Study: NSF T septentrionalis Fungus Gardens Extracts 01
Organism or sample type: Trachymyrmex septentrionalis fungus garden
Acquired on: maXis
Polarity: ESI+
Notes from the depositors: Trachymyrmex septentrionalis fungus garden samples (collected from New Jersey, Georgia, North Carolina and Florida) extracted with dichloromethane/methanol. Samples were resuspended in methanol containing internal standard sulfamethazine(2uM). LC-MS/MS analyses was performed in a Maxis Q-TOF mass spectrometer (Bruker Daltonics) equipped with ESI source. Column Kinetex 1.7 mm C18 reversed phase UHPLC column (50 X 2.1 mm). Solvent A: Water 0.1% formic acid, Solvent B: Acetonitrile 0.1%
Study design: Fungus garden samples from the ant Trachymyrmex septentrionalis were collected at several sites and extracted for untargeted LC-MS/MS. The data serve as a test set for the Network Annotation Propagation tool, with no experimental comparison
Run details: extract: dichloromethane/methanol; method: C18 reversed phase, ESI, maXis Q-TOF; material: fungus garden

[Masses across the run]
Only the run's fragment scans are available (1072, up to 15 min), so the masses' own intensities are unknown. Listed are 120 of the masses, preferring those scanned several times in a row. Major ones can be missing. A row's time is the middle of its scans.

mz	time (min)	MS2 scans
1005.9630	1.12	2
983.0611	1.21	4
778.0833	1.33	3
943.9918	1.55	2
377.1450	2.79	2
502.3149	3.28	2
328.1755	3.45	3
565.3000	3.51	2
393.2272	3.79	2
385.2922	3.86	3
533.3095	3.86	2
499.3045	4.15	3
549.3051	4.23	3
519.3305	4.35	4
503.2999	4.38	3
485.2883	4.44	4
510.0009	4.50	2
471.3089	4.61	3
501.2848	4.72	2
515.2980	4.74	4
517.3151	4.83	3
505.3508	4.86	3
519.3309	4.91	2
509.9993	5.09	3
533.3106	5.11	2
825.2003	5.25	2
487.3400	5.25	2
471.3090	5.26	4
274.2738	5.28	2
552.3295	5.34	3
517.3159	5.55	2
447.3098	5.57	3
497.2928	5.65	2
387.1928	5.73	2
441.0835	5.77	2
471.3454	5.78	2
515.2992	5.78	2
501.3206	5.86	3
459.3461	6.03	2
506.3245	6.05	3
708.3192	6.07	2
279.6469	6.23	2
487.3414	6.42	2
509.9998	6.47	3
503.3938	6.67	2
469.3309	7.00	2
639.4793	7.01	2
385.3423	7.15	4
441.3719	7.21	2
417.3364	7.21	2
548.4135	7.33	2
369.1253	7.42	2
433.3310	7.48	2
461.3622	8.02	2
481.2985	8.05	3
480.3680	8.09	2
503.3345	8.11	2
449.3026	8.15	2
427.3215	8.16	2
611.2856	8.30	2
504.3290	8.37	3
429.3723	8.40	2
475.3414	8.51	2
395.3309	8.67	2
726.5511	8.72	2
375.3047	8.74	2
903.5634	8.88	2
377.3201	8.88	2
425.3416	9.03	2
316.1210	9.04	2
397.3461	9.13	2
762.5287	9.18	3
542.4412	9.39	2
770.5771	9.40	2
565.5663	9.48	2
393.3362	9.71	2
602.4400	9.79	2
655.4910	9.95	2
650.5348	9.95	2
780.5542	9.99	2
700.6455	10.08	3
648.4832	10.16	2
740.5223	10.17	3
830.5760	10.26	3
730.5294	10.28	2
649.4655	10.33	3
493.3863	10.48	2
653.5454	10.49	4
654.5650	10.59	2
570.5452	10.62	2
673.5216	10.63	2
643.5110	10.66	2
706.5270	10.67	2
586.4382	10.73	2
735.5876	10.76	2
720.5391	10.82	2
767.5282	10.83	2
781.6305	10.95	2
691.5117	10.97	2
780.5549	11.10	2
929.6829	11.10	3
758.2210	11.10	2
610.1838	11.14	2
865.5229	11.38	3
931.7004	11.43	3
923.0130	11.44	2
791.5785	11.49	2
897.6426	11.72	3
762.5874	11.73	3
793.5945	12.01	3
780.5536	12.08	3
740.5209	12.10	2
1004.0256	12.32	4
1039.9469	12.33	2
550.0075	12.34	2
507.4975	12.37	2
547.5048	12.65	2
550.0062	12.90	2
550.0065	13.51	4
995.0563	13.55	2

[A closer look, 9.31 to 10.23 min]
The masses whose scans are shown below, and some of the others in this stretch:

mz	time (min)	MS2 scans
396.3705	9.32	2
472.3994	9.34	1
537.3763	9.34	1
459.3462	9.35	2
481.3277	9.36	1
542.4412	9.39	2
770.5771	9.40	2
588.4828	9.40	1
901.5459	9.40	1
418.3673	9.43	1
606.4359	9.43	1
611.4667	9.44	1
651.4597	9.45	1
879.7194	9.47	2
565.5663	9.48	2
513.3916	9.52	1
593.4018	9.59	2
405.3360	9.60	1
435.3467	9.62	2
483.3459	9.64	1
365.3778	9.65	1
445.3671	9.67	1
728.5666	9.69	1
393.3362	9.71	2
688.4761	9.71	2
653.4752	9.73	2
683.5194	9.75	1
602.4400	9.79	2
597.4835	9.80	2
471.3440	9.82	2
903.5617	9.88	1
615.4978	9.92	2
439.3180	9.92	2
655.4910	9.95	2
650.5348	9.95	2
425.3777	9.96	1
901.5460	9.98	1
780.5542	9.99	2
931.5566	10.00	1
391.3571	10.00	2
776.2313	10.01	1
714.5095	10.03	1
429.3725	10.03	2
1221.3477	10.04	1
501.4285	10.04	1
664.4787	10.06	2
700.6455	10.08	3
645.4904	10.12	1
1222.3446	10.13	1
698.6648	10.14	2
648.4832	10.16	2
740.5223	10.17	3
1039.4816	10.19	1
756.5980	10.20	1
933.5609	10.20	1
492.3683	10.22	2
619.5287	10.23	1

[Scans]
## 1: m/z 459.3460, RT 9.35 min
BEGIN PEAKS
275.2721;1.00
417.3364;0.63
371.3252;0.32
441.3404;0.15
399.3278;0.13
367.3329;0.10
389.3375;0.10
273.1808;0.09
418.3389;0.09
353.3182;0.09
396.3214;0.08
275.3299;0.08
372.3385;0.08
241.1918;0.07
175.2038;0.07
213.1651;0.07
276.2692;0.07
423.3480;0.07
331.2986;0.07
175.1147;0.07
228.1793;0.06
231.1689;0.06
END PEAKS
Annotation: Ion formula C29H47O4+; adduct and structure open. (p = 0.94)

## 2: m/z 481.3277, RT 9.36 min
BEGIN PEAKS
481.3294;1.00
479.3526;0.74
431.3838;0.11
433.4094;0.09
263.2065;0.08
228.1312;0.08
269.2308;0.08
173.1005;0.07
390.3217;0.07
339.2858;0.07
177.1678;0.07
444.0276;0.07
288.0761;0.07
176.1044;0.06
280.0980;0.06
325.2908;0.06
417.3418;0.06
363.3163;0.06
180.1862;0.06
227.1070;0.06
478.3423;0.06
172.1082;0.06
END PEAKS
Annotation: Ion formula C29H46NaO4+; adduct and structure open. This ion alone may not settle the call.

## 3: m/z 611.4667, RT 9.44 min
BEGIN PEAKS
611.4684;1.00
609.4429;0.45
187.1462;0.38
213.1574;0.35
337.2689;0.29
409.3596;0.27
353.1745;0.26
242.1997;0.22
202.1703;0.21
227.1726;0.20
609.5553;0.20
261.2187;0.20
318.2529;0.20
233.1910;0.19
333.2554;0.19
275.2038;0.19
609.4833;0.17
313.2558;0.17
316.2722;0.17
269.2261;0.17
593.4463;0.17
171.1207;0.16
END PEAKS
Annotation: Tentative composition C39H63O5+. A better scan would help confirm this. Some main peaks are unassigned, so the spectrum may be mixed.

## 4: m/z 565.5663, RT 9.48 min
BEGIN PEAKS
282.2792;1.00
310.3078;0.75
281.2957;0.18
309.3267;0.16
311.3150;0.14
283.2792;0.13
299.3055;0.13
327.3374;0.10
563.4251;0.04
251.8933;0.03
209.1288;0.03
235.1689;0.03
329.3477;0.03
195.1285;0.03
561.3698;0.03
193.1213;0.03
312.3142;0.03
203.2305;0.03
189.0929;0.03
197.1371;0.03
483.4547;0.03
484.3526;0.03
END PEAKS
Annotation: C36H73N2O2+; most likely C36H72N2O2 as [M+H]+. No structure assigned. (p = 0.95).
Ranked candidates for C36H72N2O2 [M+H]+:
N-[2-(hexadecanoylamino)ethyl]octadecanamide, CCCCCCCCCCCCCCCCCC(=O)NCCNC(=O)CCCCCCCCCCCCCCC, p=0.61
none of these, p=0.39

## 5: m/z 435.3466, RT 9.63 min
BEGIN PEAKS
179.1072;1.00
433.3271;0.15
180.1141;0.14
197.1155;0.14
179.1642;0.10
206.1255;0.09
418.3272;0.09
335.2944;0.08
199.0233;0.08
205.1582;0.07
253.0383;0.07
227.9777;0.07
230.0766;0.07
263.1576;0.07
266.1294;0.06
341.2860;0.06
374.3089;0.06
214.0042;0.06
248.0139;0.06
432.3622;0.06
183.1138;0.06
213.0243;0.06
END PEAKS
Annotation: Ion formula C27H47O4+; adduct and structure open. (p = 0.96)

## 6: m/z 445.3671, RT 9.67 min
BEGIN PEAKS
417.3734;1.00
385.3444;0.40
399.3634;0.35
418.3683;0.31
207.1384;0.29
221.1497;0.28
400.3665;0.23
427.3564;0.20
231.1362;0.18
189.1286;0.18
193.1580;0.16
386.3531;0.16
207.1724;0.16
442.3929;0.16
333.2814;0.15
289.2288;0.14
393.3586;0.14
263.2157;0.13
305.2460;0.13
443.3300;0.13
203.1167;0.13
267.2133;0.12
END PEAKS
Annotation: Ion formula C29H49O3+; adduct and structure open. (p = 0.95)

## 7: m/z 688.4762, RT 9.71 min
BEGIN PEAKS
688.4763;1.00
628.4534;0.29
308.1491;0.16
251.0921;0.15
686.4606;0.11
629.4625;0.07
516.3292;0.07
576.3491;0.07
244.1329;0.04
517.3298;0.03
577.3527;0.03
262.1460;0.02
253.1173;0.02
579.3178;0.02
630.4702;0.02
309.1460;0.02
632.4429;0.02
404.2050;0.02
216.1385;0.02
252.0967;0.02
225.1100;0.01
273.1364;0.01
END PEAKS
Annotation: Mass differences fit C2H4O2 to 628.4534. Tentative composition C38H67NNaO8+. A better scan would help confirm this. (p = 0.78)

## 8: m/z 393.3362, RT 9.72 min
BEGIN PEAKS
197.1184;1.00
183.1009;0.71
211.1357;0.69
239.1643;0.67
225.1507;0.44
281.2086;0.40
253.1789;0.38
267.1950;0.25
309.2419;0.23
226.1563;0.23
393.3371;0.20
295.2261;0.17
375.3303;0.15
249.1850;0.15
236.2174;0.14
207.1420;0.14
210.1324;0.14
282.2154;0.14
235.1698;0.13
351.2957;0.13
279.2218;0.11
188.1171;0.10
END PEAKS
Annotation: Assigned product ions: 267.1950 C16H27O3+, 253.1789 C15H25O3+, 239.1643 C14H23O3+, 183.1009 C10H15O3+. Tentative composition C25H45O3+.

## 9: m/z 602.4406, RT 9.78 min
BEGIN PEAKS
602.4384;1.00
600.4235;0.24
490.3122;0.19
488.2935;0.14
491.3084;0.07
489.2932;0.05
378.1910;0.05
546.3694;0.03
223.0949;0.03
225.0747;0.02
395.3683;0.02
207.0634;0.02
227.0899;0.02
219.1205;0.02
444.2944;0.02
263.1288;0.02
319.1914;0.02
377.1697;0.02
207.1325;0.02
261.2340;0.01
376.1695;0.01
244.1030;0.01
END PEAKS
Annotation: Tentative composition C34H61NNaO6+. A better scan would help confirm this.

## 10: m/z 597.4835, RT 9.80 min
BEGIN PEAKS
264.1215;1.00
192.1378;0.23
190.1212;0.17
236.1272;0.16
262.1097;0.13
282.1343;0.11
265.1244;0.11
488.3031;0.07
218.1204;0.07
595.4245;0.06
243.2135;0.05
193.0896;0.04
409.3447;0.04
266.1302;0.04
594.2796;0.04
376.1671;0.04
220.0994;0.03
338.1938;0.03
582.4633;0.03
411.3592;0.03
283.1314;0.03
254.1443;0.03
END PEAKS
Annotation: Tentative composition C34H65N2O6+. This ion alone may not settle the call. (p = 0.68)

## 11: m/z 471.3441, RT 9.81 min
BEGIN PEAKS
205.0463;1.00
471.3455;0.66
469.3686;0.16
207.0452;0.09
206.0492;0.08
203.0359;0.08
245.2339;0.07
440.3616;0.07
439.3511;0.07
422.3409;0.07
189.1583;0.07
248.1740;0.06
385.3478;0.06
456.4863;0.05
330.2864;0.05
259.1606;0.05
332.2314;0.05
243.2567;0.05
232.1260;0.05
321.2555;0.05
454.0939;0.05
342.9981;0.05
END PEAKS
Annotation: Assigned product ions: 385.3478 C27H45O+, 205.0463 C9H10NaO4+. Tentative composition C28H48NaO4+. (p = 0.57)

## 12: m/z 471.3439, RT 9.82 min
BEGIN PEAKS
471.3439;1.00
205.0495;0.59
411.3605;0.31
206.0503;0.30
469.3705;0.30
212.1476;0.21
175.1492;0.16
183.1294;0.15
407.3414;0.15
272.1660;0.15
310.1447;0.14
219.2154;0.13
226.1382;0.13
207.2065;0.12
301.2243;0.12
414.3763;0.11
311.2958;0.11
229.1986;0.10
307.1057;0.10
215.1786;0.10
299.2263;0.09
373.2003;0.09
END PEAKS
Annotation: Tentative composition C28H48NaO4+. A better scan would help confirm this.

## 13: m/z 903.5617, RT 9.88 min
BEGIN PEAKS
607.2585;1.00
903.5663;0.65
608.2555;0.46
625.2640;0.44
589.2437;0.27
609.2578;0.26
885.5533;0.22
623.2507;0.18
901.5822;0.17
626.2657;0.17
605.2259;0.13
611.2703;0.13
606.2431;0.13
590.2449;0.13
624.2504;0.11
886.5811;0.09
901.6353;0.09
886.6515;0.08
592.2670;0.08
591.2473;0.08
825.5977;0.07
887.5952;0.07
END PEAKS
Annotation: Mass differences fit H2O to 885.5533. Tentative composition C55H75N4O7+. A better scan would help confirm this. (p = 0.75).
Ranked candidates for C55H74N4O7 [M+H]+:
C=Cc1c(C)c2cc3nc(c4c5nc(cc6[nH]c(cc1[nH]2)c(C)c6CC)C(C)=C5C(=O)OC4(O)C(=O)OC)C(CCC(=O)OCC=C(C)CCCC(C)CCCC(C)CCCC(C)C)C3C, p=0.11
C=Cc1c(C)c2cc3nc(c4c5nc(cc6[nH]c(cc1[nH]2)c(C)c6CC)C(C)=C5C1(O)OOC41C(=O)OC)C(CCC(=O)OCC=C(C)CCCC(C)CCCC(C)CCCC(C)C)C3C, p=0.06
none of these, p=0.83

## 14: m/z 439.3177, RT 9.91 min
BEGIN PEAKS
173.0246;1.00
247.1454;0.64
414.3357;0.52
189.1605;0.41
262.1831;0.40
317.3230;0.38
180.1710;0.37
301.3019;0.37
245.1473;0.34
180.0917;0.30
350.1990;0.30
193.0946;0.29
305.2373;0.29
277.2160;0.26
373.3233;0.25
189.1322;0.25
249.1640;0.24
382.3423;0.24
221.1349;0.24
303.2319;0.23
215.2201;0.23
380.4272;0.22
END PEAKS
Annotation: Tentative composition C27H44NaO3+. A better scan would help confirm this.

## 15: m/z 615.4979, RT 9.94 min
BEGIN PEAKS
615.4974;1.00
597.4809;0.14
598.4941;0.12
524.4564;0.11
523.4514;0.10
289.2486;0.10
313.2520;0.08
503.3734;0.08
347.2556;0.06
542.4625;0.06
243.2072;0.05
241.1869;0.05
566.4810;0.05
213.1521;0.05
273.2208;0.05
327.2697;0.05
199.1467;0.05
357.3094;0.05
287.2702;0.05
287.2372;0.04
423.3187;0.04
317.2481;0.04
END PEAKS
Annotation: Tentative composition C39H67O5+.

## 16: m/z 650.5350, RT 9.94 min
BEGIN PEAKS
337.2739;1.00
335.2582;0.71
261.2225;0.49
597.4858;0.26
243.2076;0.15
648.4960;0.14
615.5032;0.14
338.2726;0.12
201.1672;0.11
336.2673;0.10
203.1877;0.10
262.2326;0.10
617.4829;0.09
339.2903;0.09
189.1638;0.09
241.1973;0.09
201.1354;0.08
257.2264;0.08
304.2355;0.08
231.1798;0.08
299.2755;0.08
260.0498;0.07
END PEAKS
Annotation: Fragment formulas: 597.4858 C39H65O4+, 339.2903 C21H39O3+, 337.2739 C21H37O3+, 336.2673 C24H34N+, 335.2582 C21H35O3+, 189.1638 C14H21+. C39H72NO6+; most likely C39H68O6 as [M+NH4]+. No structure assigned. (p = 0.90)

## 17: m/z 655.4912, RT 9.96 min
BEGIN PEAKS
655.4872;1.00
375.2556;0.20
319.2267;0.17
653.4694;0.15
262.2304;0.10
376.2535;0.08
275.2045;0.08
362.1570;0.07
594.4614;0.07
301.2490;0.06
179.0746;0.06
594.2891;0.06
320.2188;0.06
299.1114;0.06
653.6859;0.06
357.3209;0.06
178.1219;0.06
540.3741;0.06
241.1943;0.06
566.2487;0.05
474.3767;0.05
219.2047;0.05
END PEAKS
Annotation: Appears at about the same time as scan 16, and the two masses fit one molecule, C39H68O6, as [M+NH4]+ there and [M+Na]+ here. That would make the ion C39H68NaO6+.

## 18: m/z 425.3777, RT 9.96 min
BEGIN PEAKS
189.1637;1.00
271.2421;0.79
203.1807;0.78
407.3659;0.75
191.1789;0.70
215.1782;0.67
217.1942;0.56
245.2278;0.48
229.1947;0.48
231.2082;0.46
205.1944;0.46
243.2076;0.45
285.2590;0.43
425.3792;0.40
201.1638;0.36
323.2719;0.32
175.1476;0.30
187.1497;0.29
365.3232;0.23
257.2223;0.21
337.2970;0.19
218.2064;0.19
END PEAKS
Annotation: Fragment formulas: 407.3659 C30H47+, 271.2421 C20H31+, 189.1637 C14H21+. Ion formula C30H49O+; adduct and structure open. (p = 1.00)

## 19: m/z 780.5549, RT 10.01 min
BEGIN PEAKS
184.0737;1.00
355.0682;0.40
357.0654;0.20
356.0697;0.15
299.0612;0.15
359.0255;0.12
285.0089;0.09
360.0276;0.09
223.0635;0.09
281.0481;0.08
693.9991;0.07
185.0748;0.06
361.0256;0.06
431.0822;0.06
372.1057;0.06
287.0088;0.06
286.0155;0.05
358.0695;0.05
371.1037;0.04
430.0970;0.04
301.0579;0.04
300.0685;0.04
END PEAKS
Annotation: Fragments: 371.1037 C20H20O5P+, 287.0088 C14H8O5P+, 184.0737 C5H15NO4P+. PC 36:5, C44H78NO8P, [M+H]+; phosphatidylcholine by its class-specific fragments. Sum composition; the individual chains are not resolved.

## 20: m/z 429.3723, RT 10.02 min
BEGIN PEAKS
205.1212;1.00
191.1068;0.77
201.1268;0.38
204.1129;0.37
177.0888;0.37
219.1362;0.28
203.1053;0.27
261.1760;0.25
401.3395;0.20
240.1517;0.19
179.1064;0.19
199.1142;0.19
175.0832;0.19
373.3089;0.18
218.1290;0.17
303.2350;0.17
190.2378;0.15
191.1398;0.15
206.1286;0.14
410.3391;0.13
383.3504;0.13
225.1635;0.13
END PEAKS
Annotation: Mass differences fit C4H8 to 373.3089. Fragments: 205.1212 C13H17O2+, 191.1068 C12H15O2+. Ion formula C29H49O2+; adduct and structure open.

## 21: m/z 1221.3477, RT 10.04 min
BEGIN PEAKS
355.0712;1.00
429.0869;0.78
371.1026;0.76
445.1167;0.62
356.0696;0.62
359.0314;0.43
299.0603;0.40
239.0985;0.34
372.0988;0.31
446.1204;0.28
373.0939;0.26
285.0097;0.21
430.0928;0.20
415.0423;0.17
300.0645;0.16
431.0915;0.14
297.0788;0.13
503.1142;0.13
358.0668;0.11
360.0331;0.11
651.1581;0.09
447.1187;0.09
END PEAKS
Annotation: Likely siloxane background ion. A better scan would help confirm this. (p = 0.93)

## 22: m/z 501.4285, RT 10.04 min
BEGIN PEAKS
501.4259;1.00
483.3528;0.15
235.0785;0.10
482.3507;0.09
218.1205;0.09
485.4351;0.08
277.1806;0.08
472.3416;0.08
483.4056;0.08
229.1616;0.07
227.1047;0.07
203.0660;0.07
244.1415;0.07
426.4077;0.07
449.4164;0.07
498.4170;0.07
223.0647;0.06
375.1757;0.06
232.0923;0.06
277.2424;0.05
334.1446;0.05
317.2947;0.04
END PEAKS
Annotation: Tentative composition C31H58NaO3+. This ion alone may not settle the call.

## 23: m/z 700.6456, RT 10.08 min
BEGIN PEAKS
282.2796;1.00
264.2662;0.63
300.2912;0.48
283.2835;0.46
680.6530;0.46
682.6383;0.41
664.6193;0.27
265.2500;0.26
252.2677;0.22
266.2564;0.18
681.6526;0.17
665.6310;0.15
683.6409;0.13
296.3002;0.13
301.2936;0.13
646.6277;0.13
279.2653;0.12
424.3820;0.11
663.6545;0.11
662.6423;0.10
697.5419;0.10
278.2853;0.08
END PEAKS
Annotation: Ion formula C42H86NO6+; adduct and structure open.

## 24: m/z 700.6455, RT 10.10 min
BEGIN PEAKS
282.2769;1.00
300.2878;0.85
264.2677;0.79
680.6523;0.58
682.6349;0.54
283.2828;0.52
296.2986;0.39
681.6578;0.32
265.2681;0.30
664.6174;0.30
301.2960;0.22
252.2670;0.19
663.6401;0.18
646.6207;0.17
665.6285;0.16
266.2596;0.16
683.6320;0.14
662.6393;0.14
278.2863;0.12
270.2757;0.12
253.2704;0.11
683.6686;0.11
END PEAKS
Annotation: Mass differences fit H2O to 682.6349. Ion formula C42H86NO6+; adduct and structure open.

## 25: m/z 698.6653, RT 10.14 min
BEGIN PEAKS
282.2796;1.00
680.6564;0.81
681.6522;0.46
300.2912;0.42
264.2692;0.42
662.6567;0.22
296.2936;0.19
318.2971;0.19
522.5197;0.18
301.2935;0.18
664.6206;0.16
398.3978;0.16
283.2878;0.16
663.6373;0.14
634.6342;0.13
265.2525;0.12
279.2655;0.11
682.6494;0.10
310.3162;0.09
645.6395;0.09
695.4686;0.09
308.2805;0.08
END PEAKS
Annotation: Mass differences fit H2O to 680.6564. C43H88NO5+; most likely C43H87NO5 as [M+H]+. No structure assigned. (p = 0.93) Class: Sphingolipids.

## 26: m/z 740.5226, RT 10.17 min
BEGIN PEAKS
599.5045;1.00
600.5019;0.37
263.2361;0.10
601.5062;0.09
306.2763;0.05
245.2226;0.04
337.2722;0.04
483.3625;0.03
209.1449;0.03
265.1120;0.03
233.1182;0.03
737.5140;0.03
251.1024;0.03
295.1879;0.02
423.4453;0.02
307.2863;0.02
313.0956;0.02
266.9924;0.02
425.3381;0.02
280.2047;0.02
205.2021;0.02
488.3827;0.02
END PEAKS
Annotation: Assigned product ions: 599.5045 C39H67O4+, 263.2361 C18H31O+. Lipid: PE 36:4 (C41H74NO8P, [M+H]+).

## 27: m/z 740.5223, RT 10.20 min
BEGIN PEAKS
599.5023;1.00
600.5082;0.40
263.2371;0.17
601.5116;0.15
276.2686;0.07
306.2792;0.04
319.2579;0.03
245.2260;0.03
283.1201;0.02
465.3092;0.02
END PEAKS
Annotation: [M+H]+ of PE 36:4, C41H74NO8P (rule-based lipid annotation). Sum composition; the individual chains are not resolved.

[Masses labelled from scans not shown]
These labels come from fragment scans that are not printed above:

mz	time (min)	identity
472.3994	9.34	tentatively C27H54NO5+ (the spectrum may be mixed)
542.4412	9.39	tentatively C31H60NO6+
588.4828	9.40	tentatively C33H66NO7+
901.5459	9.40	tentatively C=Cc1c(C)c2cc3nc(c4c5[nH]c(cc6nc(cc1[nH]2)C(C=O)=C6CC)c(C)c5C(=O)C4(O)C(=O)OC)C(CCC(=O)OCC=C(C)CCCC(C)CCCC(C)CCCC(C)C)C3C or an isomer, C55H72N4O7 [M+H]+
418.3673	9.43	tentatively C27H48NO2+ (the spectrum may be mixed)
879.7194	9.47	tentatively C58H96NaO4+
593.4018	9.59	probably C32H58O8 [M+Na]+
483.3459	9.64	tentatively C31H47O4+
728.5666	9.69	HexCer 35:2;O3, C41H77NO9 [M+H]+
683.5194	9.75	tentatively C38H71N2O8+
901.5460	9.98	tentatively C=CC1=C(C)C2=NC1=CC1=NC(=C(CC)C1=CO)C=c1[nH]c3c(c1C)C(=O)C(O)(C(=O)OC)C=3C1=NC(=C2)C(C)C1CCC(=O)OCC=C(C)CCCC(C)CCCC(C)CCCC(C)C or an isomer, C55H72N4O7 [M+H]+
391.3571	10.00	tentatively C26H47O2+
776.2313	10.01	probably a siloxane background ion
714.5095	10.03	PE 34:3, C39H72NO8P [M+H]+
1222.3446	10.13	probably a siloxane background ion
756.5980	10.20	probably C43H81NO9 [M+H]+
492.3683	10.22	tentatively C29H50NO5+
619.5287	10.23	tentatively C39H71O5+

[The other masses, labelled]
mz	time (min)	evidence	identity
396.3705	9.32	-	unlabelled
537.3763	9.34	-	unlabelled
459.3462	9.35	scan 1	C29H47O4+
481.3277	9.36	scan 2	probably C29H46NaO4+
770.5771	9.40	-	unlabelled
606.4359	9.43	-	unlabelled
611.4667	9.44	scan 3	tentatively C39H63O5+ (the spectrum may be mixed)
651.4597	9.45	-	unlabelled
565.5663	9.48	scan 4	probably C36H72N2O2 [M+H]+
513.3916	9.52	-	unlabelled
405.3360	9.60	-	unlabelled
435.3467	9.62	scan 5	C27H47O4+
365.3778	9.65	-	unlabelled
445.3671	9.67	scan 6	C29H49O3+
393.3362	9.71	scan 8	tentatively C25H45O3+
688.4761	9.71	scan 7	tentatively C38H67NNaO8+
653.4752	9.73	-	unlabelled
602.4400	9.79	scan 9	tentatively C34H61NNaO6+
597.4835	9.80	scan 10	tentatively C34H65N2O6+
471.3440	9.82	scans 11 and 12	tentatively C28H48NaO4+
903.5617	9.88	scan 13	tentatively C55H75N4O7+
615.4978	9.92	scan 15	tentatively C39H67O5+
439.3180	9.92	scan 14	tentatively C27H44NaO3+
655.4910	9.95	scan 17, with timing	probably [M+Na]+ of the molecule that gives 650.5348 (C39H68O6)
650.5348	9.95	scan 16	probably C39H68O6 [M+NH4]+
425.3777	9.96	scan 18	C30H49O+
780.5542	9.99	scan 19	PC 36:5, C44H78NO8P [M+H]+
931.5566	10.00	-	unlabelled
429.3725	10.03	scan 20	probably C29H49O2+
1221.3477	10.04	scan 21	probably a siloxane background ion
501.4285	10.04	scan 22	tentatively C31H58NaO3+
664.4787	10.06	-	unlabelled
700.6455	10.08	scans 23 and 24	probably C42H86NO6+
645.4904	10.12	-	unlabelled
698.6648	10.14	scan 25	probably C43H87NO5 [M+H]+
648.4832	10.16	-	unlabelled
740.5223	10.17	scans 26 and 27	PE 36:4, C41H74NO8P [M+H]+
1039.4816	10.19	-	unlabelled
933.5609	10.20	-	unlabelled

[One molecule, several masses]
- At 9.95 min, 2 masses probably come from one molecule, C39H68O6: 650.5348 [M+NH4]+ and 655.4910 [M+Na]+.